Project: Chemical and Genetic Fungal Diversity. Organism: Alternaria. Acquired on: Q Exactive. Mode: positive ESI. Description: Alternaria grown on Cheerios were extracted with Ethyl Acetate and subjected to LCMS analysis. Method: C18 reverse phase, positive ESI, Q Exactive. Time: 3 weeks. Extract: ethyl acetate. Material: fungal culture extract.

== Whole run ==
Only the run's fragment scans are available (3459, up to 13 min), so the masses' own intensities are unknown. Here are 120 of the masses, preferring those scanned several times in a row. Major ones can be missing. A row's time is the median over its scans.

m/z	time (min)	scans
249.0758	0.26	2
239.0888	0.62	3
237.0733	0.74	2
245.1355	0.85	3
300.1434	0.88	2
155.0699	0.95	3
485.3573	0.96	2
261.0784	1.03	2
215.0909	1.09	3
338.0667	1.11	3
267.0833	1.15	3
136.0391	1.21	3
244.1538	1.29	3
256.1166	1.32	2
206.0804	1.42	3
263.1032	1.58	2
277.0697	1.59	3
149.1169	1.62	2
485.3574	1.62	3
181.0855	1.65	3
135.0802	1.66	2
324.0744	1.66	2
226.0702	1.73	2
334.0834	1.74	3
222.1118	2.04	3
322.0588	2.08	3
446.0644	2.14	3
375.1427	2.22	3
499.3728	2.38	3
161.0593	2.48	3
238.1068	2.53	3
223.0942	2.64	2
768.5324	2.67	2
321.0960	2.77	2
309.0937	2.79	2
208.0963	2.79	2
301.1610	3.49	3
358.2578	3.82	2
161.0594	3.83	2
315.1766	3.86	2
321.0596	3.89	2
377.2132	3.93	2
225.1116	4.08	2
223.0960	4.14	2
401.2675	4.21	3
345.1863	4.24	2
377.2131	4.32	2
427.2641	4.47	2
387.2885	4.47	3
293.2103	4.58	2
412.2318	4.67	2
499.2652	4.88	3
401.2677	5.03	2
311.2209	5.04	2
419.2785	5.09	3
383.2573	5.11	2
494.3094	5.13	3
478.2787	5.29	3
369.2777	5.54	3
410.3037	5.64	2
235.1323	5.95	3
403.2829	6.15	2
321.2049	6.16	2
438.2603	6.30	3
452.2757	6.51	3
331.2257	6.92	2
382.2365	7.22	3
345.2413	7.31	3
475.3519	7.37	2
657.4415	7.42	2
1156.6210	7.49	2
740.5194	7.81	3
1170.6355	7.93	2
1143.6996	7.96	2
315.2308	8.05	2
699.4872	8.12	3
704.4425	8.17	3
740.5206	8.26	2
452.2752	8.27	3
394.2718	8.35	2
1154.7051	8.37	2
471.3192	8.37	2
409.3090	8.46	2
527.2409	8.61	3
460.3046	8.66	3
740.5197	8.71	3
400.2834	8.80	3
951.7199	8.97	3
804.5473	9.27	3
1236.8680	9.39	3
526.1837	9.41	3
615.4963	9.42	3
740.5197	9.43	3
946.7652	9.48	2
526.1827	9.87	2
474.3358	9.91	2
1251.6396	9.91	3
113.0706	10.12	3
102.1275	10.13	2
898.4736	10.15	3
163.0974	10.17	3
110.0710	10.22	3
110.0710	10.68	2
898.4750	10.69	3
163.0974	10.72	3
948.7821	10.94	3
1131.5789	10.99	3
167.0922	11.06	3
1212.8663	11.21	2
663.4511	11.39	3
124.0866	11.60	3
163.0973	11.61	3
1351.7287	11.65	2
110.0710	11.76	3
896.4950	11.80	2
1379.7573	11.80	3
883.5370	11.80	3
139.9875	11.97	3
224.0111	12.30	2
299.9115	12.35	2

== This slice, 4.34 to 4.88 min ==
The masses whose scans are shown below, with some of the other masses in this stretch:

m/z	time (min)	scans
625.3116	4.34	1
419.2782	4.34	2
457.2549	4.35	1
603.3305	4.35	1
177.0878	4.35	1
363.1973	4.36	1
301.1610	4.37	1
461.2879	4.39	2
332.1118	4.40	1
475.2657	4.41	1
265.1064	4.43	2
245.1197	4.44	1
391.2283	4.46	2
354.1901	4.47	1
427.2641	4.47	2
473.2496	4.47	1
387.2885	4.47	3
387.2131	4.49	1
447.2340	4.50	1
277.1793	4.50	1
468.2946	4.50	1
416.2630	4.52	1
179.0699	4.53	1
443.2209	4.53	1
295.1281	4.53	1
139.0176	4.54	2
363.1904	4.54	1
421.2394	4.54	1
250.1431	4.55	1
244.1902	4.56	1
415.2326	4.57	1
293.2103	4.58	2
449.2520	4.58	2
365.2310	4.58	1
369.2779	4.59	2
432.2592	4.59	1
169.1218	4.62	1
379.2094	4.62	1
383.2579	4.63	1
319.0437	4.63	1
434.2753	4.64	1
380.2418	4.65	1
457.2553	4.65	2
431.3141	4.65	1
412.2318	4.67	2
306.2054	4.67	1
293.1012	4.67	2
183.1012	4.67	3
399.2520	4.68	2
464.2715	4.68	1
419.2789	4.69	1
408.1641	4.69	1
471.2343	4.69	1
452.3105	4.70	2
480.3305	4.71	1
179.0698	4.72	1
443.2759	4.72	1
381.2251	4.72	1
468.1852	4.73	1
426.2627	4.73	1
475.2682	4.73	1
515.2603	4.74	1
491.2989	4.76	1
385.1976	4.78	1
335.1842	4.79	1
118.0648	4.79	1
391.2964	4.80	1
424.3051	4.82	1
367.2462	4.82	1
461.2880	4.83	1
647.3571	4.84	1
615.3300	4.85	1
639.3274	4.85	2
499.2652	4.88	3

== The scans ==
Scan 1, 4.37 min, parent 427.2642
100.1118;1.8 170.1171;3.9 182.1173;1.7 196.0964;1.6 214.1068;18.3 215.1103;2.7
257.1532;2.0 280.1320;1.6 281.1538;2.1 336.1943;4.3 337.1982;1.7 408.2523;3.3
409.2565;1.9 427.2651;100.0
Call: Small ions: 170.1171 C9H16NO2+, 100.1118 C6H14N+. Candidate ion formulas, none certain: C18H39N2O9+, score 0.10. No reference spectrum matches.

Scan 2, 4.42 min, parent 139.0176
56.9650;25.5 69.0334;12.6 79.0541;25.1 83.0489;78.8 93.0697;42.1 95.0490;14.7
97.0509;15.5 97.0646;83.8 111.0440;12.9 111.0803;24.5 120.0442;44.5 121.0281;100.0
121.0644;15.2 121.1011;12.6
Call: Probably not a sample metabolite as such: calcium adduct ion, CaC4H7N2O+. A better scan would help confirm this. Confidence 0.77.

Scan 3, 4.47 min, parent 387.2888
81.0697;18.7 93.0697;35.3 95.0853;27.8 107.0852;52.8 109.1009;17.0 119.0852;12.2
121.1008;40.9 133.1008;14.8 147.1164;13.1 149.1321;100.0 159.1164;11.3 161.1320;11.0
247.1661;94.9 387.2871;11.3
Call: Best ion formula, uncertain: C25H39O3+. Confidence 0.86.
Fragment ions: 81.0697 = C6H9+; 93.0697 = C7H9+; 95.0853 = C7H11+; 107.0852 = C8H11+; 109.1009 = C8H13+; 119.0852 = C9H11+; 121.1008 = C9H13+; 133.1008 = C10H13+; 147.1164 = C11H15+; 149.1321 = C11H17+; 159.1164 = C12H15+; 161.1320 = C12H17+; 387.2871 = C25H39O3+ precursor

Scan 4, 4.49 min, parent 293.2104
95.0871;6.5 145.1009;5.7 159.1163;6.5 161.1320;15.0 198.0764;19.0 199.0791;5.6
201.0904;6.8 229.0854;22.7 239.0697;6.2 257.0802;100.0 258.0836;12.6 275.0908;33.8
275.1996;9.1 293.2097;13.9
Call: The ion is C18H29O3+. A better scan would help confirm this. Some main peaks are unassigned, so the spectrum may be mixed.

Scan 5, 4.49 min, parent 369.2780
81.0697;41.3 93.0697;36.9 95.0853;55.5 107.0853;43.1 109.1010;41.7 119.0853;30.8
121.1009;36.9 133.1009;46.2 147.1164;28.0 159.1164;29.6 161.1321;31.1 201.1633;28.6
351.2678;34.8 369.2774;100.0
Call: The ion is C25H37O2+. Confidence 1.00.
Fragment ions: 81.0697 = C6H9+; 93.0697 = C7H9+; 95.0853 = C7H11+; 107.0853 = C8H11+; 109.1010 = C8H13+; 119.0853 = C9H11+; 121.1009 = C9H13+; 133.1009 = C10H13+; 147.1164 = C11H15+; 159.1164 = C12H15+; 161.1321 = C12H17+; 201.1633 = C15H21+; 351.2678 = C25H35O+ (H2O lost); 369.2774 = C25H37O2+ precursor

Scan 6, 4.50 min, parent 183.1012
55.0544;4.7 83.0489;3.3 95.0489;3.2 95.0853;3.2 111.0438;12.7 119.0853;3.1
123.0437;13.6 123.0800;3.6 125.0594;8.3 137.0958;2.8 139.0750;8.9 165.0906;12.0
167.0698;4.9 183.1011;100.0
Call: Ion C10H15O3+, likely [M+H]+ of C10H14O3; structure open. Confidence 0.87.
Fragment ions: 55.0544 = C4H7+; 83.0489 = C5H7O+; 95.0489 = C6H7O+ (C4H8O2 lost); 95.0853 = C7H11+ (C3H4O3 lost); 111.0438 = C6H7O2+ (C4H8O lost); 119.0853 = C9H11+ (CH2O2 + H2O lost); 123.0437 = C7H7O2+ (C3H8O lost); 123.0800 = C8H11O+ (C2H4O2 lost); 125.0594 = C7H9O2+ (C3H6O lost); 137.0958 = C9H13O+ (CH2O2 lost); 139.0750 = C8H11O2+ (C2H4O lost); 165.0906 = C10H13O2+ (H2O lost); 167.0698 = C9H11O3+ (CH4 lost); 183.1011 = C10H15O3+ precursor

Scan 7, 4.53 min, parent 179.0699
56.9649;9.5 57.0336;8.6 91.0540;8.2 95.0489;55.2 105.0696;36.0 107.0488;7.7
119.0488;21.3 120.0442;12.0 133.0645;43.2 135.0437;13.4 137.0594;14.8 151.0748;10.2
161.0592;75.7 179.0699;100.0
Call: The ion is C10H11O3+. Confidence 1.00.
Fragment ions: 57.0336 = C3H5O+; 91.0540 = C7H7+ (C3H4O3 lost); 95.0489 = C6H7O+ (C4H4O2 lost); 105.0696 = C8H9+ (C2H2O3 lost); 107.0488 = C7H7O+ (C3H4O2 lost); 119.0488 = C8H7O+ (C2H4O2 lost); 133.0645 = C9H9O+ (CH2O2 lost); 135.0437 = C8H7O2+ (C2H4O lost); 137.0594 = C8H9O2+ (C2H2O lost); 151.0748 = C9H11O2+ (CO lost); 161.0592 = C10H9O2+ (H2O lost); 179.0699 = C10H11O3+ precursor

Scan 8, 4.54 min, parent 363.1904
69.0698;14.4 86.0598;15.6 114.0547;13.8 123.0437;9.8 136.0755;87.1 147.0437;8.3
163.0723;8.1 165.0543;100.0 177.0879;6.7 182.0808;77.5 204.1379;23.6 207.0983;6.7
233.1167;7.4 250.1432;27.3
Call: Ion C19H27N2O5+, likely [M+H]+ of C19H26N2O5; structure open. Confidence 0.99. Likely class: Carboxylic acids and derivatives.
Candidates for C19H26N2O5 [M+H]+, with the chance of each: CC(=O)NC(C)C(=O)NC(Cc1ccc(OCC=C(C)C)cc1)C(=O)O (in silico) (0.21); something else (0.79)
Fragment ions: 69.0698 = C5H9+; 86.0598 = C4H8NO+; 114.0547 = C5H8NO2+; 123.0437 = C7H7O2+; 136.0755 = C8H10NO+; 147.0437 = C9H7O2+; 165.0543 = C9H9O3+; 182.0808 = C9H12NO3+; 204.1379 = C13H18NO+; 233.1167 = C14H17O3+; 250.1432 = C14H20NO3+

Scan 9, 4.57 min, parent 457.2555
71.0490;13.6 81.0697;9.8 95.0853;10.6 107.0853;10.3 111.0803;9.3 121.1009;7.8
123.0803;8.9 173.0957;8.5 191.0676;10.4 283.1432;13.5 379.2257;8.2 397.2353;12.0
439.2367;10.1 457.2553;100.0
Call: Ion C25H38NaO6+, likely [M+Na]+ of C25H38O6; structure open. A better scan would help confirm this. Confidence 0.70.
Fragment ions: 71.0490 = C4H7O+; 81.0697 = C6H9+; 95.0853 = C7H11+; 107.0853 = C8H11+; 111.0803 = C7H11O+; 121.1009 = C9H13+; 123.0803 = C8H11O+; 173.0957 = C12H13O+; 191.0676 = C9H12NaO3+; 379.2257 = C25H31O3+; 457.2553 = C25H38NaO6+ precursor

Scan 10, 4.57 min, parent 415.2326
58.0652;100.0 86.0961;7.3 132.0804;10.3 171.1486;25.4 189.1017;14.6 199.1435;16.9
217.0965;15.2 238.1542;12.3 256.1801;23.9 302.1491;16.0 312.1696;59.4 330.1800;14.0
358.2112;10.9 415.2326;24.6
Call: Neutral formula C22H30N4O4 ([M+H]+); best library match Tentoxin, SMILES c1ccc(C=C2C(=O)NCC(=O)N(C)C(C)C(=O)NC(CC(C)C)C(=O)N2C)cc1. Stereochemistry is not determined. Belongs to Organic acids and derivatives / Carboxylic acids and derivatives.
Fragment ions: 58.0652 = C3H8N+; 86.0961 = C5H12N+; 132.0804 = C9H10N+; 171.1486 = C9H19N2O+; 189.1017 = C11H13N2O+; 199.1435 = C10H19N2O2+; 217.0965 = C12H13N2O2+; 238.1542 = C12H20N3O2+; 256.1801 = C16H22N3+; 302.1491 = C16H20N3O3+; 312.1696 = C18H22N3O2+; 330.1800 = C18H24N3O3+ (C4H7NO lost); 358.2112 = C20H28N3O3+ (C2H3NO lost); 415.2326 = C22H31N4O4+ precursor

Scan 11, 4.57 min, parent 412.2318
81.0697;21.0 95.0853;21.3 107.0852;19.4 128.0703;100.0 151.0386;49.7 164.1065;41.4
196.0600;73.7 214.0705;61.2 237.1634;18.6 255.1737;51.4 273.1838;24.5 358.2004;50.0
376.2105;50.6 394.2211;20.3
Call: The ion is C21H34NO7+. Confidence 0.97.
Fragment ions: 81.0697 = C6H9+; 95.0853 = C7H11+; 107.0852 = C8H11+; 128.0703 = C6H10NO2+; 151.0386 = C8H7O3+; 164.1065 = C10H14NO+; 196.0600 = C9H10NO4+; 214.0705 = C9H12NO5+; 237.1634 = C18H21+; 255.1737 = C18H23O+; 273.1838 = C18H25O2+; 358.2004 = C21H28NO4+ (3 H2O lost); 376.2105 = C21H30NO5+ (2 H2O lost); 394.2211 = C21H32NO6+ (H2O lost)

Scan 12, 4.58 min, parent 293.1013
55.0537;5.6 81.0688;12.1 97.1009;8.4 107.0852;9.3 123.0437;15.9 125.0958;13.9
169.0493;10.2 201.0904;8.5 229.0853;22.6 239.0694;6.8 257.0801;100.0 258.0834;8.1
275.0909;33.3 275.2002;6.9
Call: Tentative: Altenuene (C15H16O6, [M+H]+), COc1cc(O)c2c(c1)C1=CC(O)C(O)CC1(C)OC2=O, or a close isomer. Belongs to Organoheterocyclic compounds > Benzopyrans.
Fragment ions: 201.0904 = C13H13O2+ (C2H4O4 lost); 229.0853 = C14H13O3+ (CH2O2 + H2O lost); 239.0694 = C15H11O3+ (3 H2O lost); 257.0801 = C15H13O4+ (2 H2O lost); 275.0909 = C15H15O5+ (H2O lost)

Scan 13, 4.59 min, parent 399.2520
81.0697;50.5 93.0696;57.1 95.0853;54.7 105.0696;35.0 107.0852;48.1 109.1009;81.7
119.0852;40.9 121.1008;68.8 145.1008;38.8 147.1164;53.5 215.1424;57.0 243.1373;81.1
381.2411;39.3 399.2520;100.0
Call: Level 3: related to the [M+H]+ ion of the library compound, COC(=O)C1(C)CCC2(C)CCC3(C)C(=CC(=O)C4C5(C)CCC(=O)C(C)(C)C5CCC43C)C2C1, with -C6H12 (-84.0939 Da). Formula C25H34O4, [M+H]+. The link is tentative.
Fragment ions: 81.0697 = C6H9+; 93.0696 = C7H9+; 95.0853 = C7H11+; 105.0696 = C8H9+; 107.0852 = C8H11+; 109.1009 = C8H13+; 119.0852 = C9H11+; 121.1008 = C9H13+; 145.1008 = C11H13+; 147.1164 = C11H15+; 215.1424 = C15H19O+; 381.2411 = C25H33O3+ (H2O lost); 399.2520 = C25H35O4+ precursor

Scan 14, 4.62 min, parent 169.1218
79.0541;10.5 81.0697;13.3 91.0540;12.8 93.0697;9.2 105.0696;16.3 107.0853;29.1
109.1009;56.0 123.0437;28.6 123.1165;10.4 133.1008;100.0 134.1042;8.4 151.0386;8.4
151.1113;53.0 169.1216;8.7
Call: The ion is C10H17O2+. Confidence 1.00. Likely class: Lactones.
Fragment ions: 79.0541 = C6H7+ (C4H10O2 lost); 81.0697 = C6H9+ (C4H8O2 lost); 91.0540 = C7H7+; 93.0697 = C7H9+ (C3H8O2 lost); 105.0696 = C8H9+; 107.0853 = C8H11+ (C2H6O2 lost); 109.1009 = C8H13+ (C2H4O2 lost); 123.1165 = C9H15+ (CH2O2 lost); 133.1008 = C10H13+ (2 H2O lost); 151.1113 = C10H15O+ (H2O lost); 169.1216 = C10H17O2+ precursor

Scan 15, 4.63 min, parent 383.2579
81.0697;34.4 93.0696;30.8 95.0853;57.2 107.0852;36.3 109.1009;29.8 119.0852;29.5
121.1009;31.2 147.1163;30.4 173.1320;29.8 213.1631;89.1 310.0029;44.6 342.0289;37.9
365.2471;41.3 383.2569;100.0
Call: Precursor loses H2O to 365.2471. Small ions: 173.1320 C13H17+, 147.1163 C11H15+, 121.1009 C9H13+, 119.0852 C9H11+, 109.1009 C8H13+, 107.0852 C8H11+, 95.0853 C7H11+, 93.0696 C7H9+, 81.0697 C6H9+. Formula: undetermined. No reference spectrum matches.

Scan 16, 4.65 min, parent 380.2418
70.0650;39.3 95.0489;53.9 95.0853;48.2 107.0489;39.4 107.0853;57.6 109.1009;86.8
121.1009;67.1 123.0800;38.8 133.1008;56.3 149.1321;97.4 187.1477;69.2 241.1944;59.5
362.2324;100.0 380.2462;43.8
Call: The ion is C21H34NO5+. Confidence 0.99.
Fragment ions: 70.0650 = C4H8N+; 95.0489 = C6H7O+; 95.0853 = C7H11+; 107.0489 = C7H7O+; 107.0853 = C8H11+; 109.1009 = C8H13+; 121.1009 = C9H13+; 123.0800 = C8H11O+; 133.1008 = C10H13+; 149.1321 = C11H17+; 187.1477 = C14H19+; 241.1944 = C18H25+; 362.2324 = C21H32NO4+ (H2O lost); 380.2462 = C21H34NO5+ precursor

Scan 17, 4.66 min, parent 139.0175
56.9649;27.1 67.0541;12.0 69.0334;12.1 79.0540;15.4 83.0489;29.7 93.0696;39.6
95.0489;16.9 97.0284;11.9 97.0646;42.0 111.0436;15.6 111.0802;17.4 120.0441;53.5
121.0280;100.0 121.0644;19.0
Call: Probably not a sample metabolite as such: calcium adduct ion, CaC4H7N2O+. A better scan would help confirm this. Confidence 0.77.

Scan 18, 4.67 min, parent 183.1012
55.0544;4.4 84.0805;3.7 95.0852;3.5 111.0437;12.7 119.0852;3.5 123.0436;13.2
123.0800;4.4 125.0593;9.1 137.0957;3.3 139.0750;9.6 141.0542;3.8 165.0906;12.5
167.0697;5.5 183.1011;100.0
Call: Precursor loses H2O to 165.0906, C3H6 to 141.0542, C2H4O2 to 123.0800, CH2O2 + H2O to 119.0852. Small ions: 141.0542 C7H9O3+, 137.0957 C9H13O+, 125.0593 C7H9O2+, 123.0800 C8H11O+, 123.0436 C7H7O2+, 119.0852 C9H11+, 111.0437 C6H7O2+, 95.0852 C7H11+, 55.0544 C4H7+. Formula: undetermined. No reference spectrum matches.

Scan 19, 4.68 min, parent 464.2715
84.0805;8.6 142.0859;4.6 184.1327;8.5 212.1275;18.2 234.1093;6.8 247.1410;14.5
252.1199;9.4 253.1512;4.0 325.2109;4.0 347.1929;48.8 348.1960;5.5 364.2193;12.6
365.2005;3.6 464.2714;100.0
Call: Ion C22H39N3NaO6+, likely [M+Na]+ of C22H39N3O6; structure open. Confidence 0.97.
Fragment ions: 84.0805 = C5H10N+; 142.0859 = C7H12NO2+; 184.1327 = C10H18NO2+; 212.1275 = C11H18NO3+; 234.1093 = C11H17NNaO3+; 247.1410 = C12H20N2NaO2+; 252.1199 = C11H19NNaO4+; 253.1512 = C11H22N2NaO3+; 325.2109 = C17H29N2O4+; 347.1929 = C17H28N2NaO4+; 364.2193 = C17H31N3NaO4+; 464.2714 = C22H39N3NaO6+ precursor

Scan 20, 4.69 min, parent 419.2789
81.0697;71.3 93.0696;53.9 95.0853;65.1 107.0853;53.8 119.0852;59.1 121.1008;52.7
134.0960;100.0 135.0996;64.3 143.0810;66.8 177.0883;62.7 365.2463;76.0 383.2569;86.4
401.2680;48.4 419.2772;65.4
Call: Ion C25H39O5+, likely [M+H]+ of C25H38O5; structure open. Confidence 0.72.
Fragment ions: 81.0697 = C6H9+; 93.0696 = C7H9+; 95.0853 = C7H11+; 107.0853 = C8H11+; 119.0852 = C9H11+; 121.1008 = C9H13+; 365.2463 = C25H33O2+ (3 H2O lost); 383.2569 = C25H35O3+ (2 H2O lost); 401.2680 = C25H37O4+ (H2O lost); 419.2772 = C25H39O5+ precursor

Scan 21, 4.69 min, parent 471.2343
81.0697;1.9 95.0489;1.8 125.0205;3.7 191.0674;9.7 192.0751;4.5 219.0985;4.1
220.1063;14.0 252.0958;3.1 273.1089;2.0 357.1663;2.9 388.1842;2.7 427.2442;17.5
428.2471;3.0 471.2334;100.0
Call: Ion C25H36NaO7+, likely [M+Na]+ of C25H36O7; structure open. Confidence 0.99.
Fragment ions: 81.0697 = C6H9+; 95.0489 = C6H7O+; 125.0205 = C4H6NaO3+; 191.0674 = C9H12NaO3+; 219.0985 = C11H16NaO3+; 273.1089 = C14H18NaO4+; 357.1663 = C19H26NaO5+; 388.1842 = C20H29NaO6+•; 427.2442 = C24H36NaO5+ (CO2 lost); 471.2334 = C25H36NaO7+ precursor

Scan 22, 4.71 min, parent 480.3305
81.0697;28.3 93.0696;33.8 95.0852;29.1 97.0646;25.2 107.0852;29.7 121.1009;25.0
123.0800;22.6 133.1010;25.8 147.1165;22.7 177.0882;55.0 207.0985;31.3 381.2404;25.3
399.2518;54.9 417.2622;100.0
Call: Ion C27H46NO6+, likely [M+NH4]+ of C27H42O6; structure open. Confidence 0.92.
Fragment ions: 81.0697 = C6H9+; 93.0696 = C7H9+; 95.0852 = C7H11+; 97.0646 = C6H9O+; 107.0852 = C8H11+; 121.1009 = C9H13+; 123.0800 = C8H11O+; 133.1010 = C10H13+; 147.1165 = C11H15+; 381.2404 = C25H33O3+; 399.2518 = C25H35O4+; 417.2622 = C25H37O5+

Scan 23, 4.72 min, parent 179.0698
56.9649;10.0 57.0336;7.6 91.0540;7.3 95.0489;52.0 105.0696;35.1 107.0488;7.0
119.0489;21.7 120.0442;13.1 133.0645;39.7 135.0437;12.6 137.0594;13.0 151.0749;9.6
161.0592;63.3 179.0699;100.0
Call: The ion is C10H11O3+. Confidence 1.00.
Fragment ions: 57.0336 = C3H5O+; 91.0540 = C7H7+ (C3H4O3 lost); 95.0489 = C6H7O+ (C4H4O2 lost); 105.0696 = C8H9+ (C2H2O3 lost); 107.0488 = C7H7O+ (C3H4O2 lost); 119.0489 = C8H7O+ (C2H4O2 lost); 133.0645 = C9H9O+ (CH2O2 lost); 135.0437 = C8H7O2+ (C2H4O lost); 137.0594 = C8H9O2+ (C2H2O lost); 151.0749 = C9H11O2+ (CO lost); 161.0592 = C10H9O2+ (H2O lost); 179.0699 = C10H11O3+ precursor

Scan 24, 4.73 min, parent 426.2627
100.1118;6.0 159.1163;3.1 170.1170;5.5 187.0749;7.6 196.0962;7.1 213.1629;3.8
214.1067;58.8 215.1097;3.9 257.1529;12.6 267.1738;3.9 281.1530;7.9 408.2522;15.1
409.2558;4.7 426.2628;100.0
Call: The ion is C26H36NO4+. Confidence 1.00.
Fragment ions: 100.1118 = C6H14N+; 159.1163 = C12H15+; 170.1170 = C9H16NO2+; 187.0749 = C12H11O2+; 196.0962 = C10H14NO3+; 213.1629 = C16H21+; 214.1067 = C10H16NO4+; 257.1529 = C17H21O2+; 267.1738 = C19H23O+; 281.1530 = C19H21O2+; 408.2522 = C26H34NO3+ (H2O lost); 426.2628 = C26H36NO4+ precursor

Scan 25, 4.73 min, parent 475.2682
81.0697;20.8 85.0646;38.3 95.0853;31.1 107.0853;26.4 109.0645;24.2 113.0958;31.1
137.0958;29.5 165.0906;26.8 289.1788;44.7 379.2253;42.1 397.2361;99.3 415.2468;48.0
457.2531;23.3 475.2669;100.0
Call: Best ion formula, uncertain: C27H39O7+. Confidence 0.63.
Fragment ions: 81.0697 = C6H9+; 85.0646 = C5H9O+; 95.0853 = C7H11+; 107.0853 = C8H11+; 109.0645 = C7H9O+; 113.0958 = C7H13O+; 137.0958 = C9H13O+; 165.0906 = C10H13O2+; 289.1788 = C18H25O3+; 379.2253 = C25H31O3+; 397.2361 = C25H33O4+ (C2H6O3 lost); 415.2468 = C25H35O5+ (C2H4O2 lost); 475.2669 = C27H39O7+ precursor

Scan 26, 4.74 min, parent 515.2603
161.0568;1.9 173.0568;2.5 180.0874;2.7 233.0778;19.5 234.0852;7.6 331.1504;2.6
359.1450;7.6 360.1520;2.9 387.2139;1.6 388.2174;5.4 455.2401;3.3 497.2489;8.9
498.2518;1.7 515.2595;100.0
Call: Ion C27H40NaO8+, likely [M+Na]+ of C27H40O8; structure open. Confidence 0.97.
Fragment ions: 161.0568 = C8H10NaO2+; 173.0568 = C9H10NaO2+; 233.0778 = C11H14NaO4+; 234.0852 = C11H15NaO4+•; 331.1504 = C17H24NaO5+; 359.1450 = C18H24NaO6+; 387.2139 = C21H32NaO5+; 455.2401 = C25H36NaO6+ (C2H4O2 lost); 497.2489 = C27H38NaO7+ (H2O lost); 515.2595 = C27H40NaO8+ precursor

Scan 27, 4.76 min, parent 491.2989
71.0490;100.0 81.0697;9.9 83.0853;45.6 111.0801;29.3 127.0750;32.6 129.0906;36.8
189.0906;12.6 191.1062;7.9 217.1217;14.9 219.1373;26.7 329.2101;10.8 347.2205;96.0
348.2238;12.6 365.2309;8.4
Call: Best ion formula, uncertain: C28H43O7+. Confidence 0.81.
Fragment ions: 71.0490 = C4H7O+; 81.0697 = C6H9+; 83.0853 = C6H11+; 111.0801 = C7H11O+; 127.0750 = C7H11O2+; 129.0906 = C7H13O2+; 189.0906 = C12H13O2+; 191.1062 = C12H15O2+; 217.1217 = C14H17O2+; 219.1373 = C14H19O2+; 329.2101 = C21H29O3+; 347.2205 = C21H31O4+; 365.2309 = C21H33O5+

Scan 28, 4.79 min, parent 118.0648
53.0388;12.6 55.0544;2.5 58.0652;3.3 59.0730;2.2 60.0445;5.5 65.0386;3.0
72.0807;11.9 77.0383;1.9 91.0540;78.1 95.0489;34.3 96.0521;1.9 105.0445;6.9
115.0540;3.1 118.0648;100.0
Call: The ion is C8H8N+. Confidence 1.00.
Fragment ions: 53.0388 = C4H5+ (C4H3N lost); 91.0540 = C7H7+ (HCN lost); 118.0648 = C8H8N+ precursor

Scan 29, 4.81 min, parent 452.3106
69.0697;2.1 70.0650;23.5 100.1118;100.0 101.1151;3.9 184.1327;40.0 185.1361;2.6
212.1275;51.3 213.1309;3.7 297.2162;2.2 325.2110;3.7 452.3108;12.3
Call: Ion C24H42N3O5+, likely [M+H]+ of C24H41N3O5; structure open. Confidence 0.81. Likely class: Peptidomimetics.
Fragment ions: 70.0650 = C4H8N+; 100.1118 = C6H14N+; 184.1327 = C10H18NO2+; 212.1275 = C11H18NO3+; 452.3108 = C24H42N3O5+ precursor

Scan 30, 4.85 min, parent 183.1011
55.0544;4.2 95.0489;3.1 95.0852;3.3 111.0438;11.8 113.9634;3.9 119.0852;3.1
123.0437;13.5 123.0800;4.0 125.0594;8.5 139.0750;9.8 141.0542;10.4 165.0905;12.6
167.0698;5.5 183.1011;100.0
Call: Ion C10H15O3+, likely [M+H]+ of C10H14O3; structure open. Confidence 0.87.
Fragment ions: 55.0544 = C4H7+; 95.0489 = C6H7O+ (C4H8O2 lost); 95.0852 = C7H11+ (C3H4O3 lost); 111.0438 = C6H7O2+ (C4H8O lost); 119.0852 = C9H11+ (CH2O2 + H2O lost); 123.0437 = C7H7O2+ (C3H8O lost); 123.0800 = C8H11O+ (C2H4O2 lost); 125.0594 = C7H9O2+ (C3H6O lost); 139.0750 = C8H11O2+ (C2H4O lost); 141.0542 = C7H9O3+ (C3H6 lost); 165.0905 = C10H13O2+ (H2O lost); 167.0698 = C9H11O3+ (CH4 lost); 183.1011 = C10H15O3+ precursor

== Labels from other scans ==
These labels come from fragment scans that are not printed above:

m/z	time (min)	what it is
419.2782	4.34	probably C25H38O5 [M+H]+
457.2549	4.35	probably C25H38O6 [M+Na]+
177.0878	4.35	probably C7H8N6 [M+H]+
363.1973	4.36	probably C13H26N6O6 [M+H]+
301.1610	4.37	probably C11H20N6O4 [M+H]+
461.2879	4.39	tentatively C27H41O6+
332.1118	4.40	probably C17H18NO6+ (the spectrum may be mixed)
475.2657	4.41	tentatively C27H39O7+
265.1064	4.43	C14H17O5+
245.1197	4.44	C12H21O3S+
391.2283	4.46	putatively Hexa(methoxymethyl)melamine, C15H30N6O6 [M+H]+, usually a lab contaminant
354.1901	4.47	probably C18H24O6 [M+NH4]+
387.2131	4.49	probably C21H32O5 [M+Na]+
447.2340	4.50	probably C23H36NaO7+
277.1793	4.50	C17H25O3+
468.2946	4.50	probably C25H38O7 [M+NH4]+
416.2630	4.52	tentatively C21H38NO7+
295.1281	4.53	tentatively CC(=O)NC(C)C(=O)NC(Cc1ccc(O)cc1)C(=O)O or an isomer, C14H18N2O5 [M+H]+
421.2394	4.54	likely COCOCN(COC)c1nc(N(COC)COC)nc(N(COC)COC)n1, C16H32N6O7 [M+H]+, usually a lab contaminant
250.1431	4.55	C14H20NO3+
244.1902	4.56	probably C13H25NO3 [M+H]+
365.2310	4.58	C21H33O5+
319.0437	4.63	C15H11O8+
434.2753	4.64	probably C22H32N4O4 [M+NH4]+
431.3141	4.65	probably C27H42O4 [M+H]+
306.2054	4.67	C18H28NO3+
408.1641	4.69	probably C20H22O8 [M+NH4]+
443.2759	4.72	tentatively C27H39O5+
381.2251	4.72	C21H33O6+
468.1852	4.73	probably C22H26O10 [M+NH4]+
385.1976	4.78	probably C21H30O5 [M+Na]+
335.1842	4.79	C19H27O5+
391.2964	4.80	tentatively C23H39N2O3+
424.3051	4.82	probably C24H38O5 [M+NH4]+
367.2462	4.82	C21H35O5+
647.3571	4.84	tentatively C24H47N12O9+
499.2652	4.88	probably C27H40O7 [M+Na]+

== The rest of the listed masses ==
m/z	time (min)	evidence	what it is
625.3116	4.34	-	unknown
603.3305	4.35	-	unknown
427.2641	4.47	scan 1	unknown
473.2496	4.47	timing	probably [M+Na]+ of the molecule that gives 468.2946 (C25H38O7)
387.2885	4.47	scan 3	tentatively C25H39O3+
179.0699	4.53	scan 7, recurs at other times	C10H11O3+ (perhaps background, or a peak's tail)
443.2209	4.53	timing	probably [M+Na]+ of the molecule that gives 421.2394 (likely COCOCN(COC)c1nc(N(COC)COC)nc(N(COC)COC)n1), usually a lab contaminant
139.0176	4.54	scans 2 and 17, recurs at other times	probably a calcium adduct ion (perhaps background, or a peak's tail)
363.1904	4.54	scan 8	probably C19H26N2O5 [M+H]+
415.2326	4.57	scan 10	putatively Tentoxin or an isomer, C22H30N4O4 [M+H]+
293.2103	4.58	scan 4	probably C18H29O3+ (the spectrum may be mixed)
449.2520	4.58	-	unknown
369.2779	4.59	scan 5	C25H37O2+
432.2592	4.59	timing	probably [M+NH4]+ of the molecule that gives 415.2326 (putatively Tentoxin or an isomer)
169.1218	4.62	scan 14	C10H17O2+
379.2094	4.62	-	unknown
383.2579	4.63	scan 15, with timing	probably [M+H-2H2O]+ of the molecule that gives 419.2789 (C25H38O5)
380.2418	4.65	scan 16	C21H34NO5+
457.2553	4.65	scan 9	probably C25H38O6 [M+Na]+
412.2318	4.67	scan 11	C21H34NO7+
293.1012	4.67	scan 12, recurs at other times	tentatively Altenuene or an isomer, C15H16O6 [M+H]+ (perhaps background, or a peak's tail)
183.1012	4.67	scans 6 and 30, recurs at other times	probably C10H14O3 [M+H]+ (perhaps background, or a peak's tail)
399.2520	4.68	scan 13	probably C25H34O4 [M+H]+
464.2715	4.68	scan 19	probably C22H39N3O6 [M+Na]+
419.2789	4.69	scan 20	probably C25H38O5 [M+H]+
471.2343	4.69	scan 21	probably C25H36O7 [M+Na]+
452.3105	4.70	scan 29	probably C24H41N3O5 [M+H]+
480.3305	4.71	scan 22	probably C27H42O6 [M+NH4]+
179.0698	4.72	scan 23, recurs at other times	C10H11O3+ (perhaps background, or a peak's tail)
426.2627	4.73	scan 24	C26H36NO4+
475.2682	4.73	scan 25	tentatively C27H39O7+
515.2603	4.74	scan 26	probably C27H40O8 [M+Na]+
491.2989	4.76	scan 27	tentatively C28H43O7+
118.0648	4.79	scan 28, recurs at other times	C8H8N+ (perhaps background, or a peak's tail)
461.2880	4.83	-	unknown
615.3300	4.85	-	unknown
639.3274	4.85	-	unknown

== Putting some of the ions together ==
- At 4.50 min, 2 masses probably come from one molecule, C25H38O7: 468.2946 [M+NH4]+ and 473.2496 [M+Na]+.
- At 4.54 min, 2 masses probably come from one molecule, likely COCOCN(COC)c1nc(N(COC)COC)nc(N(COC)COC)n1 (C16H32N6O7), usually a lab contaminant: 421.2394 [M+H]+ and 443.2209 [M+Na]+.
- At 4.57 min, 2 masses probably come from one molecule, putatively Tentoxin or an isomer (C22H30N4O4): 415.2326 [M+H]+ and 432.2592 [M+NH4]+.
- At 4.69 min, 2 masses probably come from one molecule, C25H38O5: 419.2789 [M+H]+ and 383.2579 [M+H-2H2O]+.